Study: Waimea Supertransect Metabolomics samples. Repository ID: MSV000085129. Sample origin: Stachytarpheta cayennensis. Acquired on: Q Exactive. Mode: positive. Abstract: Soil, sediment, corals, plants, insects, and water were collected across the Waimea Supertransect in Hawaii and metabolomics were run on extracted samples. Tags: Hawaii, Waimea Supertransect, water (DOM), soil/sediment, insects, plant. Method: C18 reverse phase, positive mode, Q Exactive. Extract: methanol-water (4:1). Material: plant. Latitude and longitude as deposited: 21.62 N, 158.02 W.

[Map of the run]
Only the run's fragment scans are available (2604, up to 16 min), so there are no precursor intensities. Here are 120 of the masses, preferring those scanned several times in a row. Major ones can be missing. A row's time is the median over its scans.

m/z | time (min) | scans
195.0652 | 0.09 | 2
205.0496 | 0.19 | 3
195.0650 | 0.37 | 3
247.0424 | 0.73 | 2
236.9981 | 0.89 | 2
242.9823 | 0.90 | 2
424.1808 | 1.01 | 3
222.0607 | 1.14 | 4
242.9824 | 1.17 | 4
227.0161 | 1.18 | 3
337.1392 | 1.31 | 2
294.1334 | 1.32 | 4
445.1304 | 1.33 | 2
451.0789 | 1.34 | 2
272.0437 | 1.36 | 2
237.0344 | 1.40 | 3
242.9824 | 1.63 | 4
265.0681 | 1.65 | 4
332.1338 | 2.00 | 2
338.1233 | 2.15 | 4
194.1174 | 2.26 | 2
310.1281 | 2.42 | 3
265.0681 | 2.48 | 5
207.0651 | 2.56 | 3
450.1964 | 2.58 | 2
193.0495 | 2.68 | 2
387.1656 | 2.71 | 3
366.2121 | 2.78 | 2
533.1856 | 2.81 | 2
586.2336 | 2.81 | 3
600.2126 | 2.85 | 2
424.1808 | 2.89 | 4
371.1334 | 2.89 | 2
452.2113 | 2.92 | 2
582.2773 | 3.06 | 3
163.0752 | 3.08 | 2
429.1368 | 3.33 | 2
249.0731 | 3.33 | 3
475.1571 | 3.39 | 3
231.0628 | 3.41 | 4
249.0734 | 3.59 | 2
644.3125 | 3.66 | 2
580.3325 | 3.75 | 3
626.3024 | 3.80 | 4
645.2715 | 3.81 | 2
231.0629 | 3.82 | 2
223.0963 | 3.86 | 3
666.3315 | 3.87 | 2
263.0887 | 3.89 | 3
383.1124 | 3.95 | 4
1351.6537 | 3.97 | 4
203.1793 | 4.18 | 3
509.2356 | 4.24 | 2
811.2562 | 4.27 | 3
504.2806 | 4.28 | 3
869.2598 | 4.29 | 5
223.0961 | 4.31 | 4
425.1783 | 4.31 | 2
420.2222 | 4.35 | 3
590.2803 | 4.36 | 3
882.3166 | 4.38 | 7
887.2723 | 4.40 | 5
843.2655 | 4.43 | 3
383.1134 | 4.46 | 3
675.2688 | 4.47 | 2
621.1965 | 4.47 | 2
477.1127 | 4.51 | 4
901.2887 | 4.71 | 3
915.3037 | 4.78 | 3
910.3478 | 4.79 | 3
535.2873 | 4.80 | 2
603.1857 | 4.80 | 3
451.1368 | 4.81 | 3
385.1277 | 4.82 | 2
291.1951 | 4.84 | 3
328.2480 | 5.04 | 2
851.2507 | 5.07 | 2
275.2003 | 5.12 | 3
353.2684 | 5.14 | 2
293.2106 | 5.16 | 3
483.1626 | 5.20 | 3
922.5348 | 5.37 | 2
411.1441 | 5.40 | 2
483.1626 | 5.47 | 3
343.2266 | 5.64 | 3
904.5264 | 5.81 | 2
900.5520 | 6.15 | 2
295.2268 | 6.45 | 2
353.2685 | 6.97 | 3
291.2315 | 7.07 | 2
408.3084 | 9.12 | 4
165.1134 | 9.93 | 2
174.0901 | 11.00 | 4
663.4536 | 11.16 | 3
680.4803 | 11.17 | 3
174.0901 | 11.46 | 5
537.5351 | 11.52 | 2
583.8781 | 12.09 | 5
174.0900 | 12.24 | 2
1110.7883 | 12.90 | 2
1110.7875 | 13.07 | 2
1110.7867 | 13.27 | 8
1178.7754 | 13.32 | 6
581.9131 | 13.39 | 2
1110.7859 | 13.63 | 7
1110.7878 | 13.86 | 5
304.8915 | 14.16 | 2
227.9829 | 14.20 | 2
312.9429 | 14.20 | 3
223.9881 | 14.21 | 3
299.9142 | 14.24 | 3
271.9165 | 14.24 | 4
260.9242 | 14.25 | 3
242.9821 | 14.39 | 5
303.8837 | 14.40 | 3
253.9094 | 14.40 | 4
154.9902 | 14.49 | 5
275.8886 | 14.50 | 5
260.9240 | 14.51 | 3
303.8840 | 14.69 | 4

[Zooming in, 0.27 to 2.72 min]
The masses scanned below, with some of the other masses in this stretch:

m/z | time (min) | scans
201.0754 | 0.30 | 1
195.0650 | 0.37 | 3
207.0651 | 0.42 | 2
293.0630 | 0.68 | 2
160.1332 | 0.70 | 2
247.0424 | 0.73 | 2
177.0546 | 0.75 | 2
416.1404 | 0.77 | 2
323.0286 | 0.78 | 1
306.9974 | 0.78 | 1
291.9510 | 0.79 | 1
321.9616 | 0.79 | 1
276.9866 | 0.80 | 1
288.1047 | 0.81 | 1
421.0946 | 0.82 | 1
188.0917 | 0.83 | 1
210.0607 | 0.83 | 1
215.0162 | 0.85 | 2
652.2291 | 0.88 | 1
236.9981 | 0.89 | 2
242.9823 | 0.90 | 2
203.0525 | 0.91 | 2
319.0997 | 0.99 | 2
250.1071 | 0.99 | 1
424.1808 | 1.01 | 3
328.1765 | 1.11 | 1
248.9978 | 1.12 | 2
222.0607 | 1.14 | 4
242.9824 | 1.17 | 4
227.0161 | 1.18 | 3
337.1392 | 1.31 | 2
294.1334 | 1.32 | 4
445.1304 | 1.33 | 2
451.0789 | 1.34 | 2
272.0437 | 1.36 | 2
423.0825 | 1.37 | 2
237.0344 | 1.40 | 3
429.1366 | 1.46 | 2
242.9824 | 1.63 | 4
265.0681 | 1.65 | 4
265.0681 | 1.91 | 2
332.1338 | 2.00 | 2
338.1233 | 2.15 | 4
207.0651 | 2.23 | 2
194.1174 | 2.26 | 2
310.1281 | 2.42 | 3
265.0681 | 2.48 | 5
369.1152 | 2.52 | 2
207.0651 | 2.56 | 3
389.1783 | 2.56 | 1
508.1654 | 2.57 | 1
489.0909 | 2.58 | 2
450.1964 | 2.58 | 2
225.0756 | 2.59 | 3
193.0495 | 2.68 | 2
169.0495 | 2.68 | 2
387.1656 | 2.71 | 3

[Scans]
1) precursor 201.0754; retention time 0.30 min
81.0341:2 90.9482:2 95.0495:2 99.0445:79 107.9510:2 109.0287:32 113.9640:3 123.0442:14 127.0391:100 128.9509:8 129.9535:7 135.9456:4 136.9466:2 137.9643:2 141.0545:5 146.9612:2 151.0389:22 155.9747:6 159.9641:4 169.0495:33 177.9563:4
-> Likely formula C9H12O5 ([M+H]+, ion C9H13O5+). Confidence 0.75.
Annotated peaks: 169.0495 C8H9O4+ loss of CH4O; 151.0389 C8H7O3+; 141.0545 C7H9O3+ loss of C2H4O2; 127.0391 C6H7O3+ loss of C3H6O2; 123.0442 C7H7O2+ loss of C2H6O3; 109.0287 C6H5O2+ loss of C3H8O3; 99.0445 C5H7O2+ loss of C4H6O3

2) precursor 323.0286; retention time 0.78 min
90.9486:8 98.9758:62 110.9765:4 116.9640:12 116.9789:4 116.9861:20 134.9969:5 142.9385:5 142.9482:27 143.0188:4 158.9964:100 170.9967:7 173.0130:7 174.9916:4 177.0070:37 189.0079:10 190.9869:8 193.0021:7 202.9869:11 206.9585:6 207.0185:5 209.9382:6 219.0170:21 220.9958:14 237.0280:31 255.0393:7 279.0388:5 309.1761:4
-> Reads as calcium adduct ion (CaC9H15O10+). Confidence 0.56.

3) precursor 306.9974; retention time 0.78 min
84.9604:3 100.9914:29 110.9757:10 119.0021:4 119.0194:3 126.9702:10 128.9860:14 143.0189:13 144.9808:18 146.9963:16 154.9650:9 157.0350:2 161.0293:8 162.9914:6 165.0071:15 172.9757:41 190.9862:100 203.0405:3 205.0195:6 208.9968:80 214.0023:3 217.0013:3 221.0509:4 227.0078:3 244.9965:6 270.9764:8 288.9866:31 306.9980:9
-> Reads as calcium adduct ion (CaC8H11O10+). Confidence 0.92.

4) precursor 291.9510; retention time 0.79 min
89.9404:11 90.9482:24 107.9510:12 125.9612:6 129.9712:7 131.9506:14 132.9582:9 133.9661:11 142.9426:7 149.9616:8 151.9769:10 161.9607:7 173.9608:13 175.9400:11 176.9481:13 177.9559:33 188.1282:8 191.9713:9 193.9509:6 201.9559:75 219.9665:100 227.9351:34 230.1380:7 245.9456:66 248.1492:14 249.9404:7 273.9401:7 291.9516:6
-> Likely inorganic or metal-containing ion. Confidence 0.80.

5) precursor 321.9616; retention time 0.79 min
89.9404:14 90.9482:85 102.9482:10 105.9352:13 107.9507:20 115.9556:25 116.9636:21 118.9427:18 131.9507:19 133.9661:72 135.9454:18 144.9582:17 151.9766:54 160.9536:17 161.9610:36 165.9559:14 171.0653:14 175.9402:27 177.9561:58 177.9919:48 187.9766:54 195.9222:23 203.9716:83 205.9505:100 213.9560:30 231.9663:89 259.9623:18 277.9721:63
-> Likely inorganic or metal-containing ion. Confidence 0.80.

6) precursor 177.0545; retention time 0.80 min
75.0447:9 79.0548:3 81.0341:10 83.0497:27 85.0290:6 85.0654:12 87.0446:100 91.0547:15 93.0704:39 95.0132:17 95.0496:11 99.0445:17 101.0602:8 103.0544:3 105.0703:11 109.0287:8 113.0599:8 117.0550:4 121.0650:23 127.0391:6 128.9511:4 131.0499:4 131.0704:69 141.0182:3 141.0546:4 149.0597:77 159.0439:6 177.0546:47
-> Ion formula C10H9O3+; adduct and structure open.

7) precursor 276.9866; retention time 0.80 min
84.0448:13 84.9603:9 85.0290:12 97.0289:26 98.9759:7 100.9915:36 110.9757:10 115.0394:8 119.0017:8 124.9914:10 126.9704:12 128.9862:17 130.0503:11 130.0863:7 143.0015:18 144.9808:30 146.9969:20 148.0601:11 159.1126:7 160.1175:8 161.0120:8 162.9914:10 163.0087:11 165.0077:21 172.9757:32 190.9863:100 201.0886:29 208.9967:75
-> Reads as calcium adduct ion (CaC7H9O9+). Confidence 0.84.

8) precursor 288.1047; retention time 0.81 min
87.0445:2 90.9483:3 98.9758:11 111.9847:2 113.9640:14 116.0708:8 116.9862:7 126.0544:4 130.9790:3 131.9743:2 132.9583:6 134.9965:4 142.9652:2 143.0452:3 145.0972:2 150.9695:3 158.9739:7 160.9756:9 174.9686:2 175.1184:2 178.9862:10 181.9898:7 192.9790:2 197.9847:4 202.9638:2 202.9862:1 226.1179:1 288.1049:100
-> By mass alone: 116.0708 C5H10NO2+, 87.0445 C4H7O2+. Formula: undetermined. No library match.

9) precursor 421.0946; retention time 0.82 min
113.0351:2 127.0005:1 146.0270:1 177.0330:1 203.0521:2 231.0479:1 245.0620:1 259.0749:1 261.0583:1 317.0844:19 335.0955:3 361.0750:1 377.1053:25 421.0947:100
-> Likely formula C14H22O13 ([M+Na]+, ion C14H22NaO13+). Confidence 0.79.
Annotated peaks: 421.0947 C14H22NaO13+ precursor; 377.1053 C13H22NaO11+ loss of CO2; 361.0750 C12H18NaO11+ loss of C2H4O2; 335.0955 C11H20NaO10+ loss of C3H2O3; 317.0844 C11H18NaO9+ loss of C3H4O4; 203.0521 C6H12NaO6+

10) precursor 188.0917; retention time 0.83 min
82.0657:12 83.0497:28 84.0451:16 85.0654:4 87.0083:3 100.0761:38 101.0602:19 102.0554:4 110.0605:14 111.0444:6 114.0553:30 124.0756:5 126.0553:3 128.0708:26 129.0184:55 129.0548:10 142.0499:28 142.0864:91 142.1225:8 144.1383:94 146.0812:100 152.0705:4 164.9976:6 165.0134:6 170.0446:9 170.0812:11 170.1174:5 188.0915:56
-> Likely formula C8H13NO4 ([M+H]+, ion C8H14NO4+). Confidence 0.87.
Annotated peaks: 188.0915 C8H14NO4+ precursor; 170.0812 C8H12NO3+ loss of H2O; 146.0812 C6H12NO3+ loss of C2H2O; 142.0864 C7H12NO2+ loss of CH2O2; 142.0499 C6H8NO3+ loss of C2H6O; 129.0548 C6H9O3+ loss of C2H5NO; 129.0184 C5H5O4+ loss of C3H9N; 128.0708 C6H10NO2+ loss of C2H4O2; 124.0756 C7H10NO+ loss of CH2O2 + H2O; 114.0553 C5H8NO2+ loss of C3H6O2; 111.0444 C6H7O2+ loss of C2H7NO2; 110.0605 C6H8NO+ loss of C2H6O3; 101.0602 C5H9O2+ loss of C3H5NO2; 100.0761 C5H10NO+ loss of C3H4O3; 84.0451 C4H6NO+ loss of C4H8O3; 83.0497 C5H7O+ loss of C3H7NO3; 82.0657 C5H8N+ loss of C3H6O4
Structure candidates for C8H13NO4 [M+H]+, most likely first: 5-(acetamidomethyl)oxolane-2-carboxylic acid, CC(=O)NCC1CCC(C(=O)O)O1: 0.08; 6-acetamido-2-oxohexanoic acid, CC(=O)NCCCCC(=O)C(=O)O: 0.04; other: 0.88

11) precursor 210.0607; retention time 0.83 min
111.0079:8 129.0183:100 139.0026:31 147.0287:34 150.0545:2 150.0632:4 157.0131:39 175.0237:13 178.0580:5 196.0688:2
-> [M+NH4]+ of Citric acid (C6H8O7); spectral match. O=C(O)CC(O)(CC(=O)O)C(=O)O.
Annotated peaks: 175.0237 C6H7O6+ loss of H2O + NH3; 157.0131 C6H5O5+ loss of 2 H2O + NH3; 147.0287 C5H7O5+ loss of CH5NO2; 129.0183 C5H5O4+; 111.0079 C5H3O3+

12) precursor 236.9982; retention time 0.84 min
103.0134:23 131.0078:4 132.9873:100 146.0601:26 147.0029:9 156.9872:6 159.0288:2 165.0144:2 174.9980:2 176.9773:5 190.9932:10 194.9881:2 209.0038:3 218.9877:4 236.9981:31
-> Elutes with scan 11, and together they fit one molecule, C6H8O7, as [M+NH4]+ there and [M+2Na-H]+ here. From this scan alone: Likely inorganic or metal-containing ion. A better scan would help confirm this. Confidence 0.78.

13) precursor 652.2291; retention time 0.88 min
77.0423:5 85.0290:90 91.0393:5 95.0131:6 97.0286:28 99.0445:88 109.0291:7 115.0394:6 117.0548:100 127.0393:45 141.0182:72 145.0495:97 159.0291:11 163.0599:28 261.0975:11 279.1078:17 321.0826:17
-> Tentative composition C23H42NO20+. Confidence 0.80.
Annotated peaks: 321.0826 C12H17O10+; 279.1078 C11H19O8+; 261.0975 C11H17O7+; 163.0599 C6H11O5+; 159.0291 C6H7O5+; 145.0495 C6H9O4+; 141.0182 C6H5O4+; 127.0393 C6H7O3+; 117.0548 C5H9O3+; 115.0394 C5H7O3+; 109.0291 C6H5O2+; 99.0445 C5H7O2+; 97.0286 C5H5O2+; 95.0131 C5H3O2+; 91.0393 C3H7O3+; 85.0290 C4H5O2+
Structure candidates for C23H38O20 [M+NH4]+, most likely first: CC1OC(OC2C(CO)OC(OC3C(C(=O)O)OC(O)C(O)C3O)C(O)C2O)C(OC2OC(CO)C(O)C2O)C(O)C1O: 0.05; CC(=O)OC1C(O)CC(O)(C(=O)O)OC1C(O)C(CO)OC1OC(CO)C(O)C(OC2OC(CO)C(O)C(O)C2O)C1O: 0.03; CC1OC(OC2C(CO)OC(O)C(OC3OC(C(=O)O)C(OC4OCC(O)C(O)C4O)C(O)C3O)C2O)C(O)C(O)C1O: 0.03; other: 0.89

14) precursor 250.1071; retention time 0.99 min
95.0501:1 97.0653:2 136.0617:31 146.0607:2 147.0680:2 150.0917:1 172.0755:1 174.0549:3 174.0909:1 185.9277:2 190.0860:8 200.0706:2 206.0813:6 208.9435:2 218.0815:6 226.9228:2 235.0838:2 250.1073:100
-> Ion formula C13H16NO4+; adduct and structure open. Another ion of the same compound would help confirm this.

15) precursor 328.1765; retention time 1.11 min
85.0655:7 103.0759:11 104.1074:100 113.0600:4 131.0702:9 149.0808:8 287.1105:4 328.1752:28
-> By mass alone: 131.0702 C6H11O3+, 104.1074 C5H14NO+, 103.0759 C5H11O2+, 85.0655 C5H9O+. Formula: undetermined. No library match.

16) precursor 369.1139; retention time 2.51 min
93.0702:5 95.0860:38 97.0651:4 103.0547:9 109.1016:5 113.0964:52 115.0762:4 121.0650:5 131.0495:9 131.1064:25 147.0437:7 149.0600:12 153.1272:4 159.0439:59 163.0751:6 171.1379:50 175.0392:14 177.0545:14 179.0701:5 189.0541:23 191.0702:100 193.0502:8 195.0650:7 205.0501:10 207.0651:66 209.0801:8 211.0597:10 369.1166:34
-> By mass alone: 171.1379 C10H19O2+, 131.1064 C7H15O2+, 121.0650 C8H9O+, 113.0964 C7H13O+, 109.1016 C8H13+, 103.0547 C8H7+, 95.0860 C7H11+, 93.0702 C7H9+. Formula: undetermined. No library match.

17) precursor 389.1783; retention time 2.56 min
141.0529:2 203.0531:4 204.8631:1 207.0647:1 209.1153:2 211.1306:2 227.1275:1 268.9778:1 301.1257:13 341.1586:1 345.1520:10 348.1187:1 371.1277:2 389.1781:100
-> Likely formula C16H30O9 ([M+Na]+, ion C16H30NaO9+). Confidence 0.97.
Annotated peaks: 389.1781 C16H30NaO9+ precursor; 345.1520 C14H26NaO8+ loss of C2H4O; 341.1586 C15H26NaO7+ loss of CH4O2; 301.1257 C12H22NaO7+ loss of C4H8O2; 227.1275 C12H19O4+; 211.1306 C10H20NaO3+ loss of C6H10O6; 209.1153 C10H18NaO3+ loss of C6H12O6; 207.0647 C11H11O4+; 203.0531 C6H12NaO6+ loss of C10H18O3; 141.0529 C5H10NaO3+

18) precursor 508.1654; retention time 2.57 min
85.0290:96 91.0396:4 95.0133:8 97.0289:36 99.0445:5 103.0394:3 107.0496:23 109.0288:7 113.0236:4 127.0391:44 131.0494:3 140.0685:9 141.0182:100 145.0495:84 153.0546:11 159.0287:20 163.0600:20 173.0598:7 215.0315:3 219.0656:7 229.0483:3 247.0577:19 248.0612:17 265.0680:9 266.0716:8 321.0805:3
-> Likely formula C20H26O14 ([M+NH4]+, ion C20H30NO14+). Confidence 0.99.
Annotated peaks: 248.0612 C5H14NO10+; 219.0656 C12H11O4+; 173.0598 C11H9O2+; 163.0600 C6H11O5+; 159.0287 C6H7O5+; 153.0546 C8H9O3+; 145.0495 C6H9O4+; 141.0182 C6H5O4+; 127.0391 C6H7O3+; 109.0288 C6H5O2+; 107.0496 C7H7O+; 99.0445 C5H7O2+; 97.0289 C5H5O2+; 95.0133 C5H3O2+; 91.0396 C3H7O3+; 85.0290 C4H5O2+

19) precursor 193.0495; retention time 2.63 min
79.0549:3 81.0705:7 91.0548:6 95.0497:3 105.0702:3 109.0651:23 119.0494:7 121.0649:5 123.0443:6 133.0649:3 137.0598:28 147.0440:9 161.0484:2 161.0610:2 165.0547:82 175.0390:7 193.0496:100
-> Ion formula C10H9O4+; adduct and structure open. Possibly formed in the source. Confidence 1.00.
Annotated peaks: 193.0496 C10H9O4+ precursor; 175.0390 C10H7O3+ loss of H2O; 165.0547 C9H9O3+ loss of CO; 147.0440 C9H7O2+ loss of CH2O2; 137.0598 C8H9O2+ loss of C2O2; 123.0443 C7H7O2+ loss of C3H2O2; 121.0649 C8H9O+ loss of C2O3; 119.0494 C8H7O+ loss of C2H2O3; 109.0651 C7H9O+ loss of C3O3; 105.0702 C8H9+ loss of C2O4; 91.0548 C7H7+ loss of C3H2O4

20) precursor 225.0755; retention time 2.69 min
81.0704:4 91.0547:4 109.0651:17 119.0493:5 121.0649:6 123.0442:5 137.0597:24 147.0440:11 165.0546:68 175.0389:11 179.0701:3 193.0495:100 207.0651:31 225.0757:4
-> Ion formula C11H13O5+; adduct and structure open. Confidence 1.00.
Annotated peaks: 225.0757 C11H13O5+ precursor; 207.0651 C11H11O4+ loss of H2O; 193.0495 C10H9O4+ loss of CH4O; 175.0389 C10H7O3+; 165.0546 C9H9O3+ loss of C2H4O2; 147.0440 C9H7O2+ loss of C2H6O3; 137.0597 C8H9O2+ loss of C3H4O3; 123.0442 C7H7O2+ loss of C4H6O3; 121.0649 C8H9O+ loss of C3H4O4; 119.0493 C8H7O+ loss of C3H6O4; 109.0651 C7H9O+ loss of C4H4O4; 91.0547 C7H7+ loss of C4H6O5; 81.0704 C6H9+ loss of C5H4O5

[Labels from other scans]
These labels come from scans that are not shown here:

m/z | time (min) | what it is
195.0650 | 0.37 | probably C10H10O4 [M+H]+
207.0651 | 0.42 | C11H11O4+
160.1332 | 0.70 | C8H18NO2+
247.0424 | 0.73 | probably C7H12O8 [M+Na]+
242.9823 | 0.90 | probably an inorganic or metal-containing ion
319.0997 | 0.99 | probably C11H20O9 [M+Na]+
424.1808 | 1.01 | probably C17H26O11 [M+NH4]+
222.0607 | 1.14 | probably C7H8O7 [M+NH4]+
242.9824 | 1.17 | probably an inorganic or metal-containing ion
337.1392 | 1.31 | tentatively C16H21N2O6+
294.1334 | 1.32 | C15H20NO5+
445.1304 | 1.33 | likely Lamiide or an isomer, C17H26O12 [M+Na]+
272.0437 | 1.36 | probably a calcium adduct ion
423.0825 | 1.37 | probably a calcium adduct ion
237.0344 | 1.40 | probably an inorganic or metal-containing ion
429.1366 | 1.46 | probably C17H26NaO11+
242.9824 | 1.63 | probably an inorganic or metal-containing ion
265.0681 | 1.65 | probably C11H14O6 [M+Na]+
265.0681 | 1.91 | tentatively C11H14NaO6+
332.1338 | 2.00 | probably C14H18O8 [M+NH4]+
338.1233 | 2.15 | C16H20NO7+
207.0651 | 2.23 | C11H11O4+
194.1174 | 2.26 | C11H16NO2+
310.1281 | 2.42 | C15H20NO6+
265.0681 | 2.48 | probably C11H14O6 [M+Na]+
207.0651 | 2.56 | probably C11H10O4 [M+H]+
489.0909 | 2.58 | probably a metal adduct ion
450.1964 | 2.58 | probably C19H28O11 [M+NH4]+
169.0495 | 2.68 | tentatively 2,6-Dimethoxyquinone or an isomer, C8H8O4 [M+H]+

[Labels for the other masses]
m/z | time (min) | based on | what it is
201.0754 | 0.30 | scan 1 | probably C9H12O5 [M+H]+
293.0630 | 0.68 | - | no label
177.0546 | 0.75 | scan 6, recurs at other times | probably C10H9O3+ (perhaps background, or a peak's tail)
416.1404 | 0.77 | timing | probably [M+NH4]+ of the molecule that gives 421.0946 (C14H22O13)
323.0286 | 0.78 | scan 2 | probably a calcium adduct ion
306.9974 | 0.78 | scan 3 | probably a calcium adduct ion
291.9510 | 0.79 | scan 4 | probably an inorganic or metal-containing ion
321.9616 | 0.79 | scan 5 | probably an inorganic or metal-containing ion
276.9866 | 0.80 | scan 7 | probably a calcium adduct ion
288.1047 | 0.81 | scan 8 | no label
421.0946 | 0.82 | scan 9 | probably C14H22O13 [M+Na]+
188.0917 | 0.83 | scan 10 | probably C8H13NO4 [M+H]+
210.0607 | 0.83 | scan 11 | putatively Citric acid, C6H8O7 [M+NH4]+
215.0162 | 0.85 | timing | probably [M+Na]+ of the molecule that gives 210.0607 (putatively Citric acid)
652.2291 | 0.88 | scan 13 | tentatively C23H42NO20+
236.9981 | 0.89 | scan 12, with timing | probably [M+2Na-H]+ of the molecule that gives 210.0607 (putatively Citric acid)
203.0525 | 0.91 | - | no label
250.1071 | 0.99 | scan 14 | probably C13H16NO4+
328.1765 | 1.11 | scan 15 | no label
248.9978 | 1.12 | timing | probably [M+2Na-H]+ of the molecule that gives 222.0607 (C7H8O7)
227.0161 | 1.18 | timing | probably [M+Na]+ of the molecule that gives 222.0607 (C7H8O7)
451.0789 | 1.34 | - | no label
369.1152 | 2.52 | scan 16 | no label
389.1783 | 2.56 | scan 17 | probably C16H30O9 [M+Na]+
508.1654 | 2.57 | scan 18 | probably C20H26O14 [M+NH4]+
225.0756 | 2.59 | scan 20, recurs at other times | C11H13O5+ (perhaps background, or a peak's tail)
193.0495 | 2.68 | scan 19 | C10H9O4+
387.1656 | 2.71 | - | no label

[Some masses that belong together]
- At 0.82 min, 2 masses probably come from one molecule, C14H22O13: 421.0946 [M+Na]+ and 416.1404 [M+NH4]+.
- At 0.83 min, 3 masses probably come from one molecule, putatively Citric acid (C6H8O7): 210.0607 [M+NH4]+, 215.0162 [M+Na]+ and 236.9981 [M+2Na-H]+.
- At 1.14 min, 3 masses probably come from one molecule, C7H8O7: 222.0607 [M+NH4]+, 227.0161 [M+Na]+ and 248.9978 [M+2Na-H]+.